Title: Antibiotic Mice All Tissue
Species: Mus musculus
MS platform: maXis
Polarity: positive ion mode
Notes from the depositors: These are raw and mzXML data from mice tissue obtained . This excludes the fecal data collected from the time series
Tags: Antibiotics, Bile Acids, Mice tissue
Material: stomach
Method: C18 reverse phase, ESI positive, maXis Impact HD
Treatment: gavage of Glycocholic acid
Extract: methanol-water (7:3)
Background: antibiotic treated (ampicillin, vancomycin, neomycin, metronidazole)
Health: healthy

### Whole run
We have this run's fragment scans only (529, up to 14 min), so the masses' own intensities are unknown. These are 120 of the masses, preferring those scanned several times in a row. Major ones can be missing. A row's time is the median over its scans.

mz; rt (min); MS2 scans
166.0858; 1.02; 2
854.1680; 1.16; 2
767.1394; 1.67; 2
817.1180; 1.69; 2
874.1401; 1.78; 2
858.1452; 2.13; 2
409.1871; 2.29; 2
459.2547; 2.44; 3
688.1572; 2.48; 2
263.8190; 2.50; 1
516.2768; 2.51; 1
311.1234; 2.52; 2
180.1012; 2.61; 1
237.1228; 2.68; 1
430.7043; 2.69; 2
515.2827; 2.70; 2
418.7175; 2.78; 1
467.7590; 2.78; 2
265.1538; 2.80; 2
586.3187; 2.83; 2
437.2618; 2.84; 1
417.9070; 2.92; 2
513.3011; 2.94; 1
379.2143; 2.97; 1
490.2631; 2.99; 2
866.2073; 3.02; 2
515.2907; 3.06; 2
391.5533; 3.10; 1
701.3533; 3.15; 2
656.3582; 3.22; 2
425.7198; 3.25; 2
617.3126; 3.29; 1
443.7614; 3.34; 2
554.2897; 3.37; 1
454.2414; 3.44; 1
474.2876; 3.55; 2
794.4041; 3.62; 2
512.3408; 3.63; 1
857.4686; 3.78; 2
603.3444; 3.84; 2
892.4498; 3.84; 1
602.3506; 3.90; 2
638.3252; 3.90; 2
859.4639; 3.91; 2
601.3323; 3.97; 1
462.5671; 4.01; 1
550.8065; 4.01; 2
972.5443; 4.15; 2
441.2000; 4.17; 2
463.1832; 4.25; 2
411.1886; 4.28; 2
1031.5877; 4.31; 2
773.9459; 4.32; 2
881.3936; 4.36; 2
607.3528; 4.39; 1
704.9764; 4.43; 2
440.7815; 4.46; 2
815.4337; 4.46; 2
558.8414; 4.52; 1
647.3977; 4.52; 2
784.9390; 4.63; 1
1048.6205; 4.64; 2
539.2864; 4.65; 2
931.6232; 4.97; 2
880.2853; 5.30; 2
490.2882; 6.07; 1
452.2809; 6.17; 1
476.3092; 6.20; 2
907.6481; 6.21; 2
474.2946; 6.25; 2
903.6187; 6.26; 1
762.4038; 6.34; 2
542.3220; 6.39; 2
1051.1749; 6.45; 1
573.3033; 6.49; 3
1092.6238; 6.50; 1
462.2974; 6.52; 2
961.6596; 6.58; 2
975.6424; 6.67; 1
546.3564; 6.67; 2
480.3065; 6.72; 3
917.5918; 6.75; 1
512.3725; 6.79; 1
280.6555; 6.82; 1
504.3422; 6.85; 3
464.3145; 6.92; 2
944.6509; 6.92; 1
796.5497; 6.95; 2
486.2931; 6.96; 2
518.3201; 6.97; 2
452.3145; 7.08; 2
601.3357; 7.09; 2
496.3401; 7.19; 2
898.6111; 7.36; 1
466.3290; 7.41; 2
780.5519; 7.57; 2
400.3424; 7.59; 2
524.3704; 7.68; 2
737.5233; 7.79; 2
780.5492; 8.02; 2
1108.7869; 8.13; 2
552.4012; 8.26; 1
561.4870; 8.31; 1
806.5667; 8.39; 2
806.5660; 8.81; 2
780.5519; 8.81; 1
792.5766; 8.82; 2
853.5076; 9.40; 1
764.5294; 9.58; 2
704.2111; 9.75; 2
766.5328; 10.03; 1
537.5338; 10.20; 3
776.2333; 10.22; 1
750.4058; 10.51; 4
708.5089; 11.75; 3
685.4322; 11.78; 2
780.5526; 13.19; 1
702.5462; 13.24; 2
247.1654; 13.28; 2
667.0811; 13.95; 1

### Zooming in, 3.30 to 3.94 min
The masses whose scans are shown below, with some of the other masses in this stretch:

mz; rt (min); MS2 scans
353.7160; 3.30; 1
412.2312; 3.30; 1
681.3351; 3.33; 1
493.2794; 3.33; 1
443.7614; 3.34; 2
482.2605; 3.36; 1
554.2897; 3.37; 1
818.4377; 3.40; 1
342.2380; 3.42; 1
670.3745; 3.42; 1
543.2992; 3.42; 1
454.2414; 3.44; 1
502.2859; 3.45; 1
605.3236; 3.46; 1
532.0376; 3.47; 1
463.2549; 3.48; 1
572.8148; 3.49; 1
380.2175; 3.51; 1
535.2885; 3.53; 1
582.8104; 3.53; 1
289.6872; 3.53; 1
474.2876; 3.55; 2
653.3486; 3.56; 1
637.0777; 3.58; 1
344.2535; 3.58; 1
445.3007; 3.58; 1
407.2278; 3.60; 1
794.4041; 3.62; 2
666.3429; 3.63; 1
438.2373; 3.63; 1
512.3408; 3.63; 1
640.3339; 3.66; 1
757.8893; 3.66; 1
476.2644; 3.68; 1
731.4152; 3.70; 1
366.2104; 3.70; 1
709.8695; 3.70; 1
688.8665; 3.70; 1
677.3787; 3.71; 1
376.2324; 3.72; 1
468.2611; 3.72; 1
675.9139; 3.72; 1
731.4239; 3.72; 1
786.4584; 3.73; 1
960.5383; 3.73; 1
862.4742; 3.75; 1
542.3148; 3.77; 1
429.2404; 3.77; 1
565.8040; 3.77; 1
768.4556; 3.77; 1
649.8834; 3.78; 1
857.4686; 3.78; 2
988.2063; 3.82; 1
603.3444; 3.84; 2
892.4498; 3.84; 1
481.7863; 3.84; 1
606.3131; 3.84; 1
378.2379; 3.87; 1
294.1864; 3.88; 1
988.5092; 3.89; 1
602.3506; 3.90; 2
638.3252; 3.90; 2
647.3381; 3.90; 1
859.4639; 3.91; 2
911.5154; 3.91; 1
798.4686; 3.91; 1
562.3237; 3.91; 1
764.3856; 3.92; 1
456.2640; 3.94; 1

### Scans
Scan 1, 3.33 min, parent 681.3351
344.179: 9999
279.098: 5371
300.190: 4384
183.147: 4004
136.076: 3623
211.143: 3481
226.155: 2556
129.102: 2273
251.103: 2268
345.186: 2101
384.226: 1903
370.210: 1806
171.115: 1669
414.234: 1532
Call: Small ions: 136.076 C8H10NO+, 129.102 C6H13N2O+. Possible markers: 136.076 (tyrosine immonium). No confident formula. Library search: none.

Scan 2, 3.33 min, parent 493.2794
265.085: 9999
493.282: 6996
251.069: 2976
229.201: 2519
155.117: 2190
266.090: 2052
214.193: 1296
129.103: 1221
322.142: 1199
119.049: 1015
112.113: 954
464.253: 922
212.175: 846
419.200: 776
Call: Ion C28H37N4O4+, likely [M+H]+ of C28H36N4O4; structure open. Estimated probability 0.92.
Candidates for C28H36N4O4 [M+H]+, with the chance of each:
O=C1C2c3cc(ccc3OC2c2ccc(O)cc2)C2CC(O)=NCCCN1CCCCNCCCN2, p=27%
O=C1CC2NCCCNCCCCN(CCCN1)C(=O)C=Cc1ccc(O)c(c1)Oc1ccc2cc1, p=15%
O=C1CC2NCCCNCCCCN(CCCN1)C(=O)C1c3c(cccc32)OC1c1ccc(O)cc1, p=14%
none of these, p=44%
Peaks:
493.282 C28H37N4O4+ (precursor)
464.253 C27H34N3O4+ (CH3N lost)
322.142 C20H20NO3+
265.085 C17H13O3+
251.069 C16H11O3+
229.201 C11H25N4O+
212.175 C11H22N3O+
155.117 C8H15N2O+
129.103 C6H13N2O+
119.049 C8H7O+
112.113 C7H14N+

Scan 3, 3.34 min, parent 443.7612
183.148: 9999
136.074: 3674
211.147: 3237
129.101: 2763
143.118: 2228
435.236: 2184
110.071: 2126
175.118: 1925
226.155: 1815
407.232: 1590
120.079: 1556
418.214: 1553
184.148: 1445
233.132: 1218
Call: Small ions: 143.118 C7H15N2O+, 110.071 C5H8N3+. Possible markers: 110.071 (histidine immonium). No confident formula. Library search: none.

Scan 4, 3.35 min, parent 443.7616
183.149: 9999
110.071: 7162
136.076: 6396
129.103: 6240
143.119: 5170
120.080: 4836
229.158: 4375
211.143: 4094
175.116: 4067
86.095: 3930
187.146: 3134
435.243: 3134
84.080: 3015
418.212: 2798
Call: Small ions: 120.080 C8H10N+, 84.080 C5H10N+. Possible markers: 120.080 (phenylalanine immonium), 84.080 (lysine or pipecolate immonium). No confident formula. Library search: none.

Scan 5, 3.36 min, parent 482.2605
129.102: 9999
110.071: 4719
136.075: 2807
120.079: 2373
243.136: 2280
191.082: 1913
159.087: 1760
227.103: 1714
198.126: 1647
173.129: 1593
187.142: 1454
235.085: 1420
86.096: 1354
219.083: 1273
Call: Small ions: 129.102 C6H13N2O+, 110.071 C5H8N3+, 86.096 C5H12N+. Possible markers: 110.071 (histidine immonium). No confident formula. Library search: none.

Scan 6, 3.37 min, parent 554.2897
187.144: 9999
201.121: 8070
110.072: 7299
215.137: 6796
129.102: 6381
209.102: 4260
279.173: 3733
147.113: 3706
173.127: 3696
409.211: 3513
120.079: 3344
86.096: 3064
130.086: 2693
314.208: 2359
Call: Small ions: 129.102 C6H13N2O+, 86.096 C5H12N+. Possible markers: 86.096 (leucine or isoleucine immonium). No confident formula. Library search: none.

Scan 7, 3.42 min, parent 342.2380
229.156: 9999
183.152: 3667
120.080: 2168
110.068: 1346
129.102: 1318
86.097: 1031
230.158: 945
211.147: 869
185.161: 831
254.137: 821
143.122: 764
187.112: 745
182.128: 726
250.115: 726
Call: [M+H]+ of C17H31N3O4; a weak lead is diprotin A, CCC(C)C(N)C(=O)N1CCCC1C(=O)NC(C(=O)O)C(C)CC or something close to it. Estimated probability 0.68. Likely class: Carboxylic acids and derivatives.
Candidates for C17H31N3O4 [M+H]+, with the chance of each:
diprotin A, CCC(C)C(N)C(=O)N1CCCC1C(=O)NC(C(=O)O)C(C)CC, p=41%
Leu-Pro-Ile, CCC(C)C(NC(=O)C1CCCN1C(=O)C(N)CC(C)C)C(=O)O, p=5%
CCC(C)C(N)C(=O)N1CCC(C(=O)NC(C(=O)O)C(C)C)CC1, p=5%
Ile-Pro-Leu, CCC(C)C(N)C(=O)N1CCCC1C(=O)NC(CC(C)C)C(=O)O, p=4%
CCC(C)C(N)C(=O)N1CCCC1C(=O)NC(C(=O)OC)C(C)C (in silico), p=4%
none of these, p=41%
Peaks:
254.137 C13H20NO4+ (C4H12N2 lost)
229.156 C14H19N3+•
211.147 C16H19+
187.112 C13H15O+
182.128 C9H16N3O+
129.102 C6H13N2O+
120.080 C8H10N+
86.097 C5H12N+

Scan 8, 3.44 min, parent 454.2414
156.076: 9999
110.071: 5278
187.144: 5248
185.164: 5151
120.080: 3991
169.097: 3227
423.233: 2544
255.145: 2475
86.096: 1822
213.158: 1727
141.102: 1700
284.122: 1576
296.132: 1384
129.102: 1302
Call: Small ions: 156.076 C6H10N3O2+, 129.102 C6H13N2O+, 120.080 C8H10N+, 110.071 C5H8N3+, 86.096 C5H12N+. Possible markers: 120.080 (phenylalanine immonium), 110.071 (histidine immonium), 86.096 (leucine or isoleucine immonium). No confident formula. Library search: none.

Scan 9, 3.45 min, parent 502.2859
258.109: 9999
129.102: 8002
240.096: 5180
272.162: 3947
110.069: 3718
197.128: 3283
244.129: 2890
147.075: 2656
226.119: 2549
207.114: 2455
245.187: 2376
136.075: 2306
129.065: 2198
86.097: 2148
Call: Small ions: 129.065 C5H9N2O2+, 86.097 C5H12N+. Possible markers: 86.097 (leucine or isoleucine immonium). No confident formula. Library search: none.

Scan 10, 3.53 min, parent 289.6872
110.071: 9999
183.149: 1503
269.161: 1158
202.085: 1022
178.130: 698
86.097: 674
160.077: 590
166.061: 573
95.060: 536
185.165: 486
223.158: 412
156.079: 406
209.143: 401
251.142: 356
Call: Small ions: 86.097 C5H12N+. No confident formula. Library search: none.

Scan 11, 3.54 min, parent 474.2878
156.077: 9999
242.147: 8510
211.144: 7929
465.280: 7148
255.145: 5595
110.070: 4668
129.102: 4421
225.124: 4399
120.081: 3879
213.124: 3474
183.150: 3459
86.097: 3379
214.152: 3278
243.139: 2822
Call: Small ions: 120.081 C8H10N+, 110.070 C5H8N3+, 86.097 C5H12N+. Possible markers: 120.081 (phenylalanine immonium), 110.070 (histidine immonium), 86.097 (leucine or isoleucine immonium). No confident formula. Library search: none.

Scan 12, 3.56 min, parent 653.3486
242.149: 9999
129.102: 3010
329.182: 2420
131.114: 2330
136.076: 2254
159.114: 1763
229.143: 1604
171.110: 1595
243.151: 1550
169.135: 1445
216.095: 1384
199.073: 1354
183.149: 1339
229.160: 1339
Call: Small ions: 136.076 C8H10NO+. Possible markers: 136.076 (tyrosine immonium). No confident formula. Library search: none.

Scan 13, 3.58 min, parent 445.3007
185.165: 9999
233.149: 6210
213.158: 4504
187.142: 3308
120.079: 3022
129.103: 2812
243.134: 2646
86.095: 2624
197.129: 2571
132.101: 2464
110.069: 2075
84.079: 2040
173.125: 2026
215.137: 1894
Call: Best ion formula, uncertain: C21H41N4O6+. Estimated probability 0.57.
Peaks:
243.134 C11H19N2O4+
233.149 C10H21N2O4+
215.137 C10H19N2O3+
213.158 C11H21N2O2+
197.129 C10H17N2O2+
185.165 C10H21N2O+
132.101 C6H14NO2+
129.103 C6H13N2O+

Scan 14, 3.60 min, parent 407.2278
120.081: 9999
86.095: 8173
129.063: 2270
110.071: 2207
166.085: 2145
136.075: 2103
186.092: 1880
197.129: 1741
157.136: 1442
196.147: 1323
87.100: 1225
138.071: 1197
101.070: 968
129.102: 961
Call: Ion C20H31N4O5+, likely [M+H]+ of C20H30N4O5; structure open. Estimated probability 0.80.
Candidates for C20H30N4O5 [M+H]+, with the chance of each:
Leu-Gln-Phe, CC(C)CC(N)C(=O)NC(CCC(N)=O)C(=O)NC(Cc1ccccc1)C(=O)O, p=8%
Gln-Leu-Phe, CC(C)CC(NC(=O)C(N)CCC(N)=O)C(=O)NC(Cc1ccccc1)C(=O)O, p=5%
Gln-Ile-Phe, CCC(C)C(NC(=O)C(N)CCC(N)=O)C(=O)NC(Cc1ccccc1)C(=O)O, p=5%
none of these, p=82%
Peaks:
197.129 C10H17N2O2+
186.092 C12H12NO+
166.085 C9H12NO2+
136.075 C8H10NO+
129.102 C6H13N2O+
120.081 C8H10N+
110.071 C5H8N3+
101.070 C4H9N2O+

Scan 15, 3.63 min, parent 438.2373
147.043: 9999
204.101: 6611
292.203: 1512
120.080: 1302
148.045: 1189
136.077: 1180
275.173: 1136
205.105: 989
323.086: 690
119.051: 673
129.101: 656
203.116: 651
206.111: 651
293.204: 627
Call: Tentatively Dicoumaroyl Spermidine, O=C(C=Cc1ccc(O)cc1)NCCCCNCCCNC(=O)C=Cc1ccc(O)cc1 (C25H31N3O4, [M+H]+). Estimated probability 0.56.
Candidates for C25H31N3O4 [M+H]+, with the chance of each:
Dicoumaroyl Spermidine, O=C(C=Cc1ccc(O)cc1)NCCCCNCCCNC(=O)C=Cc1ccc(O)cc1, p=56%
O=C1CC(c2ccc(O)cc2)NCCCN(C(=O)C=Cc2ccc(O)cc2)CCCCN1, p=14%
none of these, p=30%
Peaks:
292.203 C18H28O3+•
204.101 C12H14NO2+
203.116 C12H15N2O+
147.043 C9H7O2+
129.101 C6H13N2O+
120.080 C8H10N+

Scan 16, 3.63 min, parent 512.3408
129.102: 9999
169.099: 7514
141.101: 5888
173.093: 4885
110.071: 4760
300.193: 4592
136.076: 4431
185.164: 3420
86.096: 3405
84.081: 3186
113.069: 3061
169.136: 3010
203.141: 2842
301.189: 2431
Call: Small ions: 136.076 C8H10NO+, 86.096 C5H12N+, 84.081 C5H10N+. Possible markers: 136.076 (tyrosine immonium), 86.096 (leucine or isoleucine immonium), 84.081 (lysine or pipecolate immonium). No confident formula. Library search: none.

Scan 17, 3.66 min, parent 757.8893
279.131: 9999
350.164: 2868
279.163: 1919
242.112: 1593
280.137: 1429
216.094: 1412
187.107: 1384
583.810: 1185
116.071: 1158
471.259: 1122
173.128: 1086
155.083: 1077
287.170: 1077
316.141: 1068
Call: Small ions: 116.071 C5H10NO2+. No confident formula. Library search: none.

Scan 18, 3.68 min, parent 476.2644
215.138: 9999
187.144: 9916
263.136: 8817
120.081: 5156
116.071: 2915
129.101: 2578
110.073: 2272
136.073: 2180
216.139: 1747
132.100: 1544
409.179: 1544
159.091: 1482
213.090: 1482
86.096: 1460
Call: Small ions: 159.091 C10H11N2+, 120.081 C8H10N+, 116.071 C5H10NO2+, 86.096 C5H12N+. Possible markers: 120.081 (phenylalanine immonium). No confident formula. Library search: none.

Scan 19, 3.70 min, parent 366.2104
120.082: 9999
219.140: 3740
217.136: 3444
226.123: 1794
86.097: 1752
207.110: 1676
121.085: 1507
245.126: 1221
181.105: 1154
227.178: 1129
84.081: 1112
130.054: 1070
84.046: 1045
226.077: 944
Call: Small ions: 86.097 C5H12N+, 84.081 C5H10N+. Possible markers: 86.097 (leucine or isoleucine immonium). No confident formula. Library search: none.

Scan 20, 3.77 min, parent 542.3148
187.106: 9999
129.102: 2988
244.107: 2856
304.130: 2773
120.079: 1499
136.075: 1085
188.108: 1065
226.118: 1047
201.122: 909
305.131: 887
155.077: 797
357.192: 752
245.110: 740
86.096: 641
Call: Small ions: 129.102 C6H13N2O+, 86.096 C5H12N+. No confident formula. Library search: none.

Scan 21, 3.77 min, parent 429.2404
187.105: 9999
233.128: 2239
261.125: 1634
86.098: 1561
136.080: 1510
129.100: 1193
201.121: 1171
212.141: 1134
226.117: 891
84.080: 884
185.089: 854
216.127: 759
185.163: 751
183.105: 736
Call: Small ions: 84.080 C5H10N+. No confident formula. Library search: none.

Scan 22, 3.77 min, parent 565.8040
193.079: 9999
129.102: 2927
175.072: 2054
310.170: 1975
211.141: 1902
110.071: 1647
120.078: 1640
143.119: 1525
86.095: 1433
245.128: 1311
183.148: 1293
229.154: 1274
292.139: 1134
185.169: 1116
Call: Small ions: 110.071 C5H8N3+. Possible markers: 110.071 (histidine immonium). No confident formula. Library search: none.

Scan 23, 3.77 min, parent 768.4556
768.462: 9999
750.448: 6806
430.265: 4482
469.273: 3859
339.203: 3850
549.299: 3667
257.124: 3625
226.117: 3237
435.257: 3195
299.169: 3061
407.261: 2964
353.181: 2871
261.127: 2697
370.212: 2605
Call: No confident formula. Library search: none.

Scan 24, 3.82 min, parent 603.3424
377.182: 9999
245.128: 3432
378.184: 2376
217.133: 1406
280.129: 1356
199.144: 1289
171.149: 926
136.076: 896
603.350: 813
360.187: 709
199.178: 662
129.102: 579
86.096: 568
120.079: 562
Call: Small ions: 136.076 C8H10NO+, 86.096 C5H12N+. No confident formula. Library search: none.

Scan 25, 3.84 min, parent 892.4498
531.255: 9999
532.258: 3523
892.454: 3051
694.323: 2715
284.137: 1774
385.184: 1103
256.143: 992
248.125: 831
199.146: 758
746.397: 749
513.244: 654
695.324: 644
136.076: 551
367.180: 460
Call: [M+H]+ of C44H61N9O11; probably CC(C)C(N)C(=O)NC(C(=O)NC(Cc1ccc(O)cc1)C(=O)N1CCCC1C(=O)NC(Cc1c[nH]c2ccccc12)C(=O)NC(C(=O)NC(CCC(N)=O)C(=O)O)C(C)O)C(C)C or a near isomer. Estimated probability 0.75. Likely class: Polypeptides.
Peaks:
892.454 C44H62N9O11+ (precursor)
746.397 C38H52N9O7+
284.137 C12H14N9+
256.143 C15H18N3O+
136.076 C8H10NO+

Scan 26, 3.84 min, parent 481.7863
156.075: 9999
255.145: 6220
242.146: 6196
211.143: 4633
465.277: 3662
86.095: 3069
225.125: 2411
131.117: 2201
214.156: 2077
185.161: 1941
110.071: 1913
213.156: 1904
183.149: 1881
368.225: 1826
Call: Small ions: 110.071 C5H8N3+. Possible markers: 110.071 (histidine immonium). No confident formula. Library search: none.

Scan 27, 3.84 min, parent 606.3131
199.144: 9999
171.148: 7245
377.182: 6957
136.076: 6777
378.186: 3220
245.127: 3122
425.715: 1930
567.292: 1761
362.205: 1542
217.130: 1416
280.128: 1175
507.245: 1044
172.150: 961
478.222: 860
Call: Small ions: 136.076 C8H10NO+. Possible markers: 136.076 (tyrosine immonium). No confident formula. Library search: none.

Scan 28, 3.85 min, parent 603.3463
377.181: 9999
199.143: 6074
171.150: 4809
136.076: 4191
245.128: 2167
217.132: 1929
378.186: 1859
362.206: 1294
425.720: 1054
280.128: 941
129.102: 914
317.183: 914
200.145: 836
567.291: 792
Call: Small ions: 171.150 C9H19N2O+, 136.076 C8H10NO+. Possible markers: 136.076 (tyrosine immonium). No confident formula. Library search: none.

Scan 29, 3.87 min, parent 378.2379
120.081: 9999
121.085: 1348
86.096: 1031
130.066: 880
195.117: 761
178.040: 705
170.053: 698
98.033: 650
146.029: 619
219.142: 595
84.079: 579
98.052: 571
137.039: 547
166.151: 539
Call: Ion C20H32N3O4+, likely [M+H]+ of C20H31N3O4; structure open. Estimated probability 0.79.
Candidates for C20H31N3O4 [M+H]+, with the chance of each:
Phe-Val-Ile, CCC(C)C(NC(=O)C(NC(=O)C(N)Cc1ccccc1)C(C)C)C(=O)O, p=13%
Phe-Ile-Val, CCC(C)C(NC(=O)C(N)Cc1ccccc1)C(=O)NC(C(=O)O)C(C)C, p=8%
Phe-Leu-Val, CC(C)CC(NC(=O)C(N)Cc1ccccc1)C(=O)NC(C(=O)O)C(C)C, p=5%
none of these, p=74%
Peaks:
195.117 C15H15+
130.066 C9H8N+
120.081 C8H10N+
86.096 C5H12N+

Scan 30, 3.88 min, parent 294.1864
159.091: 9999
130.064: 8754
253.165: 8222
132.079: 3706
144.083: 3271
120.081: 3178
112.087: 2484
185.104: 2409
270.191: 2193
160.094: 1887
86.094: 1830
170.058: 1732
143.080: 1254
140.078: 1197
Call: Small ions: 130.064 C9H8N+, 120.081 C8H10N+. Possible markers: 130.064 (indole methylene), 120.081 (phenylalanine immonium). No confident formula. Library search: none.

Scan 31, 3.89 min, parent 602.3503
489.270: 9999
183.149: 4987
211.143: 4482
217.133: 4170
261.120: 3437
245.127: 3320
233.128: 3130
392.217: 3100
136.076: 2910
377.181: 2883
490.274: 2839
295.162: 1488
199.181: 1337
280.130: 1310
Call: Best ion formula, uncertain: C31H48N5O7+. Estimated probability 0.54.
Peaks:
489.270 C25H37N4O6+
392.217 C20H30N3O5+
377.181 C18H25N4O5+
245.127 C14H17N2O2+
233.128 C13H17N2O2+
217.133 C13H17N2O+
211.143 C11H19N2O2+
199.181 C11H23N2O+
183.149 C10H19N2O+
136.076 C8H10NO+

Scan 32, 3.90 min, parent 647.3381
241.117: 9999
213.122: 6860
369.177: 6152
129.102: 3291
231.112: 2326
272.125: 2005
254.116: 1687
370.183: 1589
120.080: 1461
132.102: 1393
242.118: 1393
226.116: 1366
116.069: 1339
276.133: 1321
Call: Small ions: 132.102 C6H14NO2+, 129.102 C6H13N2O+, 120.080 C8H10N+, 116.069 C5H10NO2+. No confident formula. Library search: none.

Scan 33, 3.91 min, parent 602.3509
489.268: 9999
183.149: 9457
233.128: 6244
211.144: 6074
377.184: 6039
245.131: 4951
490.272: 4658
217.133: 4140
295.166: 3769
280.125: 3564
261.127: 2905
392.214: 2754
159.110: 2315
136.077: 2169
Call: Best ion formula, uncertain: C31H48N5O7+. Estimated probability 0.54.
Peaks:
489.268 C25H37N4O6+
392.214 C15H30N5O7+
377.184 C20H27NO6+•
295.166 C15H23N2O4+
280.125 C8H18N5O6+
261.127 C19H17O+
245.131 C19H17+
233.128 C13H17N2O2+
217.133 C13H17N2O+
211.144 C11H19N2O2+
183.149 C10H19N2O+

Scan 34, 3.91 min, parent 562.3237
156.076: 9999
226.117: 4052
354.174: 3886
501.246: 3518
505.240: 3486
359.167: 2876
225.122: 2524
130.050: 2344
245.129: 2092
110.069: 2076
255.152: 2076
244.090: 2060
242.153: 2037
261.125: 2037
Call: Small ions: 156.076 C6H10N3O2+, 130.050 C5H8NO3+. No confident formula. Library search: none.

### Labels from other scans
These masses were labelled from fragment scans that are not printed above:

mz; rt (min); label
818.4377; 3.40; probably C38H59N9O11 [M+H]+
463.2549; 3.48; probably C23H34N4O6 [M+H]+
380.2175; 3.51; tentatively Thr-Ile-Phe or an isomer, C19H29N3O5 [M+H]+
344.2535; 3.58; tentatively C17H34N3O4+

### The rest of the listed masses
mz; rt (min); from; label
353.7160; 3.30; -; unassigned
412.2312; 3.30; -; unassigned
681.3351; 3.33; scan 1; unassigned
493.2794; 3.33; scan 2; probably C28H36N4O4 [M+H]+
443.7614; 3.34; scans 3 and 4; unassigned
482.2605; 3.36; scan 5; unassigned
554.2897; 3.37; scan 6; unassigned
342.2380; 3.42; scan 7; tentatively diprotin A or an isomer, C17H31N3O4 [M+H]+
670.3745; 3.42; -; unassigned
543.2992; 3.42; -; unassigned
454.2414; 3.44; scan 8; unassigned
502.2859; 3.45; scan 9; unassigned
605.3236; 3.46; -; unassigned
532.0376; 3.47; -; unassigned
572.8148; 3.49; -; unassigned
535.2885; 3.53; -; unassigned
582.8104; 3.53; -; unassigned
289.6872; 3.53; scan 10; unassigned
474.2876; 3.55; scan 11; unassigned
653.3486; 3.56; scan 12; unassigned
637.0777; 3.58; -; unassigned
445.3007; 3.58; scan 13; tentatively C21H41N4O6+
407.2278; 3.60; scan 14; probably C20H30N4O5 [M+H]+
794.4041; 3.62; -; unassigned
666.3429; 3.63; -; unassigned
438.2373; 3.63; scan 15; tentatively Dicoumaroyl Spermidine, C25H31N3O4 [M+H]+
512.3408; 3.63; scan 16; unassigned
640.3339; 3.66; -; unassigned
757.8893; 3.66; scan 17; unassigned
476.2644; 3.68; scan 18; unassigned
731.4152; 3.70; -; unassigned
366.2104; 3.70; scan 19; unassigned
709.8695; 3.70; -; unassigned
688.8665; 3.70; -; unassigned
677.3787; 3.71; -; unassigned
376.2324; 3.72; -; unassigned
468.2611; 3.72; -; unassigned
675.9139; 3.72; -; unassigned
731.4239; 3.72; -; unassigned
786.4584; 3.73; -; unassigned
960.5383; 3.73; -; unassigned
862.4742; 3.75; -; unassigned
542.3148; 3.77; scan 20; unassigned
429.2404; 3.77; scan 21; unassigned
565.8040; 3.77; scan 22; unassigned
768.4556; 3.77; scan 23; unassigned
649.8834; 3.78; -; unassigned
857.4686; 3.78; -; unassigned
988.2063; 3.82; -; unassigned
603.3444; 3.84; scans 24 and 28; unassigned
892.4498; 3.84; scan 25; likely CC(C)C(N)C(=O)NC(C(=O)NC(Cc1ccc(O)cc1)C(=O)N1CCCC1C(=O)NC(Cc1c[nH]c2ccccc12)C(=O)NC(C(=O)NC(CCC(N)=O)C(=O)O)C(C)O)C(C)C or an isomer, C44H61N9O11 [M+H]+
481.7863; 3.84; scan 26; unassigned
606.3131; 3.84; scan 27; unassigned
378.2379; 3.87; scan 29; probably C20H31N3O4 [M+H]+
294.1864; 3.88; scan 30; unassigned
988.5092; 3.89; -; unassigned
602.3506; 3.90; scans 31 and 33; tentatively C31H48N5O7+
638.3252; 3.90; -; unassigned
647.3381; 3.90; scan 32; unassigned
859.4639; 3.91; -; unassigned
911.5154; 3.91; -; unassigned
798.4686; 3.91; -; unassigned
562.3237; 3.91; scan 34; unassigned
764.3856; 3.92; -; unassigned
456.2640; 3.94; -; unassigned